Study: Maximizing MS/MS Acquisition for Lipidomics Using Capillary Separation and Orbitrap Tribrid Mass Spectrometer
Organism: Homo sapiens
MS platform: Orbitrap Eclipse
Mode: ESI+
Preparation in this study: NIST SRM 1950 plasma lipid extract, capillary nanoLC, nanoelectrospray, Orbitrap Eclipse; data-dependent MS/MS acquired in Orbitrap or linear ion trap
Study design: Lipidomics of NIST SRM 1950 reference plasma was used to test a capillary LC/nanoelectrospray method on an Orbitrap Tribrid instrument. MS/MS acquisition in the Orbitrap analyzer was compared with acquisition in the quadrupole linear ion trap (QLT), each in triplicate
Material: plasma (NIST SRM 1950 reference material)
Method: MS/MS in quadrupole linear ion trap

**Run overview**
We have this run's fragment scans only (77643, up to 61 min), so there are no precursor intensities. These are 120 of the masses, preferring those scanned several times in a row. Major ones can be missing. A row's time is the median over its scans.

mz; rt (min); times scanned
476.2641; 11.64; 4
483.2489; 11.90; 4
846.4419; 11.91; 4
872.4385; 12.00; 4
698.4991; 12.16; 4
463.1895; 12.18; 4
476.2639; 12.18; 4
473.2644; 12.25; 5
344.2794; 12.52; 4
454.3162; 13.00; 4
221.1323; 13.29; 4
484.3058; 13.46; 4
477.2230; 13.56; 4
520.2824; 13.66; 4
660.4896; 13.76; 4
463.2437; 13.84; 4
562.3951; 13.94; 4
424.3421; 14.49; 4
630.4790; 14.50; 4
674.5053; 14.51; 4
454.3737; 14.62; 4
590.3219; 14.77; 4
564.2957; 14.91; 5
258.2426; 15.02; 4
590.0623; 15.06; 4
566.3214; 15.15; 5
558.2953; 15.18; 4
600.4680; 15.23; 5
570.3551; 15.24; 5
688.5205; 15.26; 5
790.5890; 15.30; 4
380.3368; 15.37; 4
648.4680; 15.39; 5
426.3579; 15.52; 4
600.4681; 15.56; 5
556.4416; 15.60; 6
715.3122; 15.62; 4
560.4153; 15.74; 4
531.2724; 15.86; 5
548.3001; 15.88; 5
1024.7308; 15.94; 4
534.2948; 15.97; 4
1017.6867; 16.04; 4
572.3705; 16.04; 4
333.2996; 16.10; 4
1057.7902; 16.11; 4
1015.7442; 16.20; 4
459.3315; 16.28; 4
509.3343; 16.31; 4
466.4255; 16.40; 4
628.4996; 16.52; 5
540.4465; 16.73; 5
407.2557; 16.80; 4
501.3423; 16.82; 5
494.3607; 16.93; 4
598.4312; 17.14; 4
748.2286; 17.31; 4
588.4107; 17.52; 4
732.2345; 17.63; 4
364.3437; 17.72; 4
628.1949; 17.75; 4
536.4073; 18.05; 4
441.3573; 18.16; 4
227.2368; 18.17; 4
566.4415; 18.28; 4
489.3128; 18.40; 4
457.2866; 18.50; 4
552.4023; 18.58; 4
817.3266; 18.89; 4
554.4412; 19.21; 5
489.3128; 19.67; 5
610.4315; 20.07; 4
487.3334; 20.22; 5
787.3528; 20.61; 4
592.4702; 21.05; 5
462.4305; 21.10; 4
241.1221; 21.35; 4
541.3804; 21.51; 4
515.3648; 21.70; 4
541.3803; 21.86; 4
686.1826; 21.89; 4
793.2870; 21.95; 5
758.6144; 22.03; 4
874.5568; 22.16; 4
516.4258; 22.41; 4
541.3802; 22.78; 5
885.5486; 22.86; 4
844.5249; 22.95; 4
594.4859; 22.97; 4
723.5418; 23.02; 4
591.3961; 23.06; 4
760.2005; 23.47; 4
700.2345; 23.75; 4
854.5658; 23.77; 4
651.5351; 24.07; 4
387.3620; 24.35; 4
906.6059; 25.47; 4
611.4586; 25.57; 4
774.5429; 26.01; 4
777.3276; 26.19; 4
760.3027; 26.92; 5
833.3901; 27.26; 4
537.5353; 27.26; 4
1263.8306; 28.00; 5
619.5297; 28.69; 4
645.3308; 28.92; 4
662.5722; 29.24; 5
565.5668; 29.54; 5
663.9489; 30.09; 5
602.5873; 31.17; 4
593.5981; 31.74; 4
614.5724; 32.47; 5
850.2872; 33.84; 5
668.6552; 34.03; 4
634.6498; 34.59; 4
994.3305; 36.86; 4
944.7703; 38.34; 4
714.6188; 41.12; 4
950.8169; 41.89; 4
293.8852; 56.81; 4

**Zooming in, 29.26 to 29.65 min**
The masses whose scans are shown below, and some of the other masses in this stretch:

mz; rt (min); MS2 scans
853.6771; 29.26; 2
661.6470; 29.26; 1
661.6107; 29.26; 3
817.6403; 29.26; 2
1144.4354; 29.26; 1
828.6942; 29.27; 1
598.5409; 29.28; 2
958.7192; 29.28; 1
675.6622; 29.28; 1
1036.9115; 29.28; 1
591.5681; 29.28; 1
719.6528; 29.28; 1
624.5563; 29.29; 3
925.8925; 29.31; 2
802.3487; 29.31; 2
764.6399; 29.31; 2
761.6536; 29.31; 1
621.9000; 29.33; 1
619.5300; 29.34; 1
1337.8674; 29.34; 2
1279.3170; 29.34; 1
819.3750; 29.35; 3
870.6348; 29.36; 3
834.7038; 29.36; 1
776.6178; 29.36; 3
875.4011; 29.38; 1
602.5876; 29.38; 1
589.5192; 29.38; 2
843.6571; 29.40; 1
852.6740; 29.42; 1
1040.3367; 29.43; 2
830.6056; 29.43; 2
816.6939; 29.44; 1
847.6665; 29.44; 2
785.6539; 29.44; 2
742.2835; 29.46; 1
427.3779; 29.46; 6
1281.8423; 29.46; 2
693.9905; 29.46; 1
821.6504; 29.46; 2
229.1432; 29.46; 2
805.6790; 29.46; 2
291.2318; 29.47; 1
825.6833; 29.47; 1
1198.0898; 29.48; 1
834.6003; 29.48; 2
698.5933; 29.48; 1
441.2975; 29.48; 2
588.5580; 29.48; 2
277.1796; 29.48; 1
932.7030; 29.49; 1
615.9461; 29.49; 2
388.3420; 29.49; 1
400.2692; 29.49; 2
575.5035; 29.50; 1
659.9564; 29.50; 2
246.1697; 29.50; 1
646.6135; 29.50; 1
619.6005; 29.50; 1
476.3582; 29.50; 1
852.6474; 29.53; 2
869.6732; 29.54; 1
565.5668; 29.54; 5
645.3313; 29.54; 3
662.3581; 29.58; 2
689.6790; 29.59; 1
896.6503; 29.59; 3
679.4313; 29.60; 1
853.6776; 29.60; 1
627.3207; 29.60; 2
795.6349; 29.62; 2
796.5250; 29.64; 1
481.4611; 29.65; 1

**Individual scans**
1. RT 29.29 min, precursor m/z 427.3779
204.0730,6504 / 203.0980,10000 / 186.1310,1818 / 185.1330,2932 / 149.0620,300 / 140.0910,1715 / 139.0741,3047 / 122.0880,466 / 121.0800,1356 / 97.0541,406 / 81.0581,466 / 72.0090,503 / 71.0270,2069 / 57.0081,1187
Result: Ion formula probably C26H51O4+. A better scan would help confirm this. Some main peaks are unassigned, so the spectrum may be mixed.

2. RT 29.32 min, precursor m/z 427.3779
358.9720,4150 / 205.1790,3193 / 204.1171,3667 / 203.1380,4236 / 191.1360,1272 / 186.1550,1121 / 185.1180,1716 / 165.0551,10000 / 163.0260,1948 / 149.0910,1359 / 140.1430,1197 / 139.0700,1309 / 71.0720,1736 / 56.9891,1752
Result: Ion formula probably C26H51O4+. Some main peaks are unassigned, so the spectrum may be mixed.

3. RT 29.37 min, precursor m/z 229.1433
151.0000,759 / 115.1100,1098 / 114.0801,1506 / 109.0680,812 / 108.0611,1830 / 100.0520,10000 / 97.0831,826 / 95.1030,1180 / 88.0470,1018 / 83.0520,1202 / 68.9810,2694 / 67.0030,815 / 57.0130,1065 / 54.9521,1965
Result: Ion formula probably C12H21O4+.

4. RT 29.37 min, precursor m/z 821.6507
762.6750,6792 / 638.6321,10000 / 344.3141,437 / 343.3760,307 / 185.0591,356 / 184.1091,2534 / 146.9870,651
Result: Likely formula C46H91N2O6P ([M+Na]+, ion C46H91N2NaO6P+). Confidence 0.91. Class: Sphingolipids. A better scan would help confirm this.
Peak formulas, by exact mass:
  344.3141 C20H42NO3+

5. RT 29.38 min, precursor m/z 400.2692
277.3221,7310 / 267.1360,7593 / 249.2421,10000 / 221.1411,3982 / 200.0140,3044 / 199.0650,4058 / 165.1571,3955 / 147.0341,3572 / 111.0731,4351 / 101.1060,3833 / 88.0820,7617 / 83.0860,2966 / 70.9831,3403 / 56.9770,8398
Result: Ion formula probably C21H38NO6+. Some main peaks are unassigned, so the spectrum may be mixed.

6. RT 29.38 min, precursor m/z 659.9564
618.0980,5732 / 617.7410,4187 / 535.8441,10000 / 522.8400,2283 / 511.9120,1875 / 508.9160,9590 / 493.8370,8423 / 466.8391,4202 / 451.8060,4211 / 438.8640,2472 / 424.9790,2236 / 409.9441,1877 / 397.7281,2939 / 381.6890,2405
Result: Likely inorganic or metal-containing ion. Confidence 0.65.

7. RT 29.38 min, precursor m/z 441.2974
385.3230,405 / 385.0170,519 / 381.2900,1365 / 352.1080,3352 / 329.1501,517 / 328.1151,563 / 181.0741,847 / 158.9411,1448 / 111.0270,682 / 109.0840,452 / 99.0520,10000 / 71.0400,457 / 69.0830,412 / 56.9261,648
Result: Ion formula probably C26H42NaO4+. This ion alone may not settle the call. Some main peaks are unassigned, so the spectrum may be mixed.

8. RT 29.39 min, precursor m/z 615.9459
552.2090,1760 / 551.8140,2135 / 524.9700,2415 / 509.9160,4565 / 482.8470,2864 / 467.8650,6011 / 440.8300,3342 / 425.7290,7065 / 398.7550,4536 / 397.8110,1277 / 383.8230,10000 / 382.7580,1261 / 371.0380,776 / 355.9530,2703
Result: Likely inorganic or metal-containing ion. Confidence 0.65.

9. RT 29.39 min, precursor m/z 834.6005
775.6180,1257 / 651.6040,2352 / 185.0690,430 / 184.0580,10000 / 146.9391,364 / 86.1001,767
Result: Ion formula probably C48H85NO8P+.

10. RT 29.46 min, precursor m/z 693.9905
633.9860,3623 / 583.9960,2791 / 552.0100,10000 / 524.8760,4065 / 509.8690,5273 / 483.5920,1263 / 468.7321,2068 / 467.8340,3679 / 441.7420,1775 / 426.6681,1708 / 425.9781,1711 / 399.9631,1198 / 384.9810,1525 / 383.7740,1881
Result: Likely inorganic or metal-containing ion. Confidence 0.65.

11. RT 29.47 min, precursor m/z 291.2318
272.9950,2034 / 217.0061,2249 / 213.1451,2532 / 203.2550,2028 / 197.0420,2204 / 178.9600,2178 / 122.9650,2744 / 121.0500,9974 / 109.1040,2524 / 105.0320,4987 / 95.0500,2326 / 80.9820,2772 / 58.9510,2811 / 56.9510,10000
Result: Ion formula probably C19H31O2+. Some main peaks are unassigned, so the spectrum may be mixed.

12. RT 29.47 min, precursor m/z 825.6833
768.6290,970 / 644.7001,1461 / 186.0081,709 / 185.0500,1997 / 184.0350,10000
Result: Ion formula C48H94N2O6P+; adduct and structure open. A better scan would help confirm this.

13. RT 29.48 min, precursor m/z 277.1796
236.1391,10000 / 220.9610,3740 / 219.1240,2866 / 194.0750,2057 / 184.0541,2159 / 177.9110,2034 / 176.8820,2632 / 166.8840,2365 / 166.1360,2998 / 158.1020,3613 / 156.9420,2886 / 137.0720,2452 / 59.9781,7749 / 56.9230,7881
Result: Ion formula probably C17H25O3+. Some main peaks are unassigned, so the spectrum may be mixed.

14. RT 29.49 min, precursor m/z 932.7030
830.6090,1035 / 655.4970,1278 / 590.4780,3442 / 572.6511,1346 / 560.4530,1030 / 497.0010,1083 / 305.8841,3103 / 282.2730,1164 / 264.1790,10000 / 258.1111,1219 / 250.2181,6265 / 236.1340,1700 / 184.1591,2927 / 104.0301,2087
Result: A weak lead: Hex2Cer 39:1;O2, C51H97NO13, [M+H]+.

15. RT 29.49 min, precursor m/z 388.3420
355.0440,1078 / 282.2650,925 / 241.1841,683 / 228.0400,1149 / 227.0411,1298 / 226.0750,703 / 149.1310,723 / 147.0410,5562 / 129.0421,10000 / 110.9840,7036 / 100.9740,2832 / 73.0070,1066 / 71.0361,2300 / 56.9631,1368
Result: Ion formula probably C22H46NO4+. Some main peaks are unassigned, so the spectrum may be mixed.

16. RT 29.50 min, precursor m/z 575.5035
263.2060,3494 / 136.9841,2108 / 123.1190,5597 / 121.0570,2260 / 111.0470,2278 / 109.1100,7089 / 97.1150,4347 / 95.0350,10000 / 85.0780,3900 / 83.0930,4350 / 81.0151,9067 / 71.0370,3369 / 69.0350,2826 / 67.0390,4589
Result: No formula scored well. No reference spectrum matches.

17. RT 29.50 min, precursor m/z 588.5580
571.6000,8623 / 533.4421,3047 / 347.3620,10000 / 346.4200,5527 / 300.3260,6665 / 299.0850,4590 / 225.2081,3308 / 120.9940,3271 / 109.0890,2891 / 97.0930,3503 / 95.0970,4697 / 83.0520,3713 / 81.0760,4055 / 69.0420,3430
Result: No formula scored well. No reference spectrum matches.

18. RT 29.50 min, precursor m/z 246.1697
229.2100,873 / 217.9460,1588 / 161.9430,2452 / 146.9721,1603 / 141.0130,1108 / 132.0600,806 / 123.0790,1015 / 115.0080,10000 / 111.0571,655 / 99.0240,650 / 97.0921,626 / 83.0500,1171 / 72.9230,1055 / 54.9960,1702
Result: Ion formula probably C12H24NO4+. Some main peaks are unassigned, so the spectrum may be mixed.

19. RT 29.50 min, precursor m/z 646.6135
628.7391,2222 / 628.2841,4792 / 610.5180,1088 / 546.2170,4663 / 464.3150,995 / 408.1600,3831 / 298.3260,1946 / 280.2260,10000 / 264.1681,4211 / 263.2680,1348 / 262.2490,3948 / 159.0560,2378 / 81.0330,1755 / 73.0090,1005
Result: Ion formula probably C42H80NO3+. Some main peaks are unassigned, so the spectrum may be mixed.

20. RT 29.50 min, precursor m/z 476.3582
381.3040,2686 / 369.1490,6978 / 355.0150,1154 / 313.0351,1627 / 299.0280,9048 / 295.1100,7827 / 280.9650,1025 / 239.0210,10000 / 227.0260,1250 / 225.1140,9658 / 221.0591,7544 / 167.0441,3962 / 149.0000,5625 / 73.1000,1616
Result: No formula scored well. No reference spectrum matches.

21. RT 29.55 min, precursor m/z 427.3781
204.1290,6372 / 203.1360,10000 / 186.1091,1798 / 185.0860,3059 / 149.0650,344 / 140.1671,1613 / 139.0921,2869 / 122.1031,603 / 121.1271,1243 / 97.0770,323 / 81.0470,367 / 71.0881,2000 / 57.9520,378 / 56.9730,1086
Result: Ion formula C26H51O4+; adduct and structure open. A better scan would help confirm this. Some main peaks are unassigned, so the spectrum may be mixed.

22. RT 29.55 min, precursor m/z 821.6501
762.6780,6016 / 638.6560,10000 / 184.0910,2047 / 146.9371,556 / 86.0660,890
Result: Likely formula C46H91N2O6P ([M+Na]+, ion C46H91N2NaO6P+). A better scan would help confirm this. Confidence 0.87.

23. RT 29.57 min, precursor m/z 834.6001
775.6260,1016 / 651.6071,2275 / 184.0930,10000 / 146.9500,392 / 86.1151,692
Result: Ion formula probably C48H85NO8P+.

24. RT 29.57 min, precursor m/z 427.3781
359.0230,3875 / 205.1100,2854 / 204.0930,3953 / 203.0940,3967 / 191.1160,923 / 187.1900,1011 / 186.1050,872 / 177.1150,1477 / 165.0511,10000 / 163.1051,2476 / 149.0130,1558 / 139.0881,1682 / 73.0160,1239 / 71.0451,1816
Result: Ion formula C26H51O4+; adduct and structure open. A better scan would help confirm this. Some main peaks are unassigned, so the spectrum may be mixed.

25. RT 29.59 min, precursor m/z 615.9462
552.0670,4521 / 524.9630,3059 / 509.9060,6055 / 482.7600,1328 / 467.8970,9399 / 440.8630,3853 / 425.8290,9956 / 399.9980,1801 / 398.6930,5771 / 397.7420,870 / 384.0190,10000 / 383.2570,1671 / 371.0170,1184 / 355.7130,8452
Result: Likely inorganic or metal-containing ion. Confidence 0.65.

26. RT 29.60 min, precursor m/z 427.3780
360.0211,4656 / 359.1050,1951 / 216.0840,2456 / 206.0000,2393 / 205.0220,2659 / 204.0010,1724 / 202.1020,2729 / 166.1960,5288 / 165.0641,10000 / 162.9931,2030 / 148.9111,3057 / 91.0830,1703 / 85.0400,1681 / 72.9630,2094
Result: Ion formula C26H51O4+; adduct and structure open. A better scan would help confirm this. Some main peaks are unassigned, so the spectrum may be mixed.

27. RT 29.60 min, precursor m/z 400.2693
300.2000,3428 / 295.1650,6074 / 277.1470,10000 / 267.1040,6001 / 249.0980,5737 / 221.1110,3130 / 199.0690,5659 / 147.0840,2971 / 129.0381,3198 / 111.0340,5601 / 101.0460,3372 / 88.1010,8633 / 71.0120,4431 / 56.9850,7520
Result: Ion formula probably C21H38NO6+. Some main peaks are unassigned, so the spectrum may be mixed.

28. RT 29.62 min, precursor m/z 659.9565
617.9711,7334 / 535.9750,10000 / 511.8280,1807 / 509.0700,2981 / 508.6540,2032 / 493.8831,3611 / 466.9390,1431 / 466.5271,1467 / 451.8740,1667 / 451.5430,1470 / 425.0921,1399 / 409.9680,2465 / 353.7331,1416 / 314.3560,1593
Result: Likely inorganic or metal-containing ion. Confidence 0.65.

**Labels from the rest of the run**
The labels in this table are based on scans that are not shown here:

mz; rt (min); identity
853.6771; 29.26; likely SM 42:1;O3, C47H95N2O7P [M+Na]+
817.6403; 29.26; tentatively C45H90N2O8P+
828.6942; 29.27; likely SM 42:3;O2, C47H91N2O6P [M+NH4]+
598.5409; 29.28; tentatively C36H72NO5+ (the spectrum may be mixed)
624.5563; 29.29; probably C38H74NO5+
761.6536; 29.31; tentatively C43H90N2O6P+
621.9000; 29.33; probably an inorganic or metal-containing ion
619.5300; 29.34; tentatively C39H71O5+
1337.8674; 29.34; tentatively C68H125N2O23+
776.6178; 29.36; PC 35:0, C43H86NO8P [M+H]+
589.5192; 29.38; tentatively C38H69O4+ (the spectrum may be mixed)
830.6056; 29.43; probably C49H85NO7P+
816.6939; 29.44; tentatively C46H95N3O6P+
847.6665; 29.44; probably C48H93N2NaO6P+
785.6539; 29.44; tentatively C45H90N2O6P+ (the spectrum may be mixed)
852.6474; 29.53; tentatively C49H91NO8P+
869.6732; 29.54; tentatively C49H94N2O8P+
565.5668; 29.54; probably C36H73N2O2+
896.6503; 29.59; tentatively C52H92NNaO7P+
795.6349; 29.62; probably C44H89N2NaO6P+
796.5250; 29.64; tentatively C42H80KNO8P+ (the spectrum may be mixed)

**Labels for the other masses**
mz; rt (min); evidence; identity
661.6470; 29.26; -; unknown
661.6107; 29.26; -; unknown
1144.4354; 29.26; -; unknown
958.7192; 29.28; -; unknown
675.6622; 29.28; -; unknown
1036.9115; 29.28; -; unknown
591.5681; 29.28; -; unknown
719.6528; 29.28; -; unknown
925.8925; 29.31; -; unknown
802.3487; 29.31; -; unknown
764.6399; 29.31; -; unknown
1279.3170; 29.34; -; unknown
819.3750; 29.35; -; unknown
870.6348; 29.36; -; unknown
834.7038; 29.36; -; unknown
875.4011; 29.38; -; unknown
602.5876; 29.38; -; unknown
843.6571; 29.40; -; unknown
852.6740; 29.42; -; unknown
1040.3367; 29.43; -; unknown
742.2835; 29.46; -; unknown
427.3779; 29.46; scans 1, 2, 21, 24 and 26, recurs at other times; tentatively C26H51O4+ (the spectrum may be mixed) (perhaps background, or a peak's tail)
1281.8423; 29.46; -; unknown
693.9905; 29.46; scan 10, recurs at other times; probably an inorganic or metal-containing ion (perhaps background, or a peak's tail)
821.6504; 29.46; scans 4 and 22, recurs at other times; probably C46H91N2O6P [M+Na]+ (perhaps background, or a peak's tail)
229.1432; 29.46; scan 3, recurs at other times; tentatively C12H21O4+ (perhaps background, or a peak's tail)
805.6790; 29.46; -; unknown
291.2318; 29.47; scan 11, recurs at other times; tentatively C19H31O2+ (the spectrum may be mixed) (perhaps background, or a peak's tail)
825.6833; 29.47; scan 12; probably C48H94N2O6P+
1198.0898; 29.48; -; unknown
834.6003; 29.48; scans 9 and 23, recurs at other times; tentatively C48H85NO8P+ (perhaps background, or a peak's tail)
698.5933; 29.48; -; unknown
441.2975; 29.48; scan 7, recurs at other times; tentatively C26H42NaO4+ (the spectrum may be mixed) (perhaps background, or a peak's tail)
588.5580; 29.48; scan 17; unknown
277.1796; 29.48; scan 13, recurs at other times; tentatively C17H25O3+ (the spectrum may be mixed) (perhaps background, or a peak's tail)
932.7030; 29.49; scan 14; tentatively Hex2Cer 39:1;O2, C51H97NO13 [M+H]+
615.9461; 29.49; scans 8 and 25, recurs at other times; probably an inorganic or metal-containing ion (perhaps background, or a peak's tail)
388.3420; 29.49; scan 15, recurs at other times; tentatively C22H46NO4+ (the spectrum may be mixed) (perhaps background, or a peak's tail)
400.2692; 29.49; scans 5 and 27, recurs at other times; tentatively C21H38NO6+ (the spectrum may be mixed) (perhaps background, or a peak's tail)
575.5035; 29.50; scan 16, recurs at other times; unknown (perhaps background, or a peak's tail)
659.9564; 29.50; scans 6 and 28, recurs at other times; probably an inorganic or metal-containing ion (perhaps background, or a peak's tail)
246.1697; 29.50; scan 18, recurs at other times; tentatively C12H24NO4+ (the spectrum may be mixed) (perhaps background, or a peak's tail)
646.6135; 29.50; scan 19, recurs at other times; tentatively C42H80NO3+ (the spectrum may be mixed) (perhaps background, or a peak's tail)
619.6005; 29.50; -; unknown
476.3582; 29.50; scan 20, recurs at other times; unknown (perhaps background, or a peak's tail)
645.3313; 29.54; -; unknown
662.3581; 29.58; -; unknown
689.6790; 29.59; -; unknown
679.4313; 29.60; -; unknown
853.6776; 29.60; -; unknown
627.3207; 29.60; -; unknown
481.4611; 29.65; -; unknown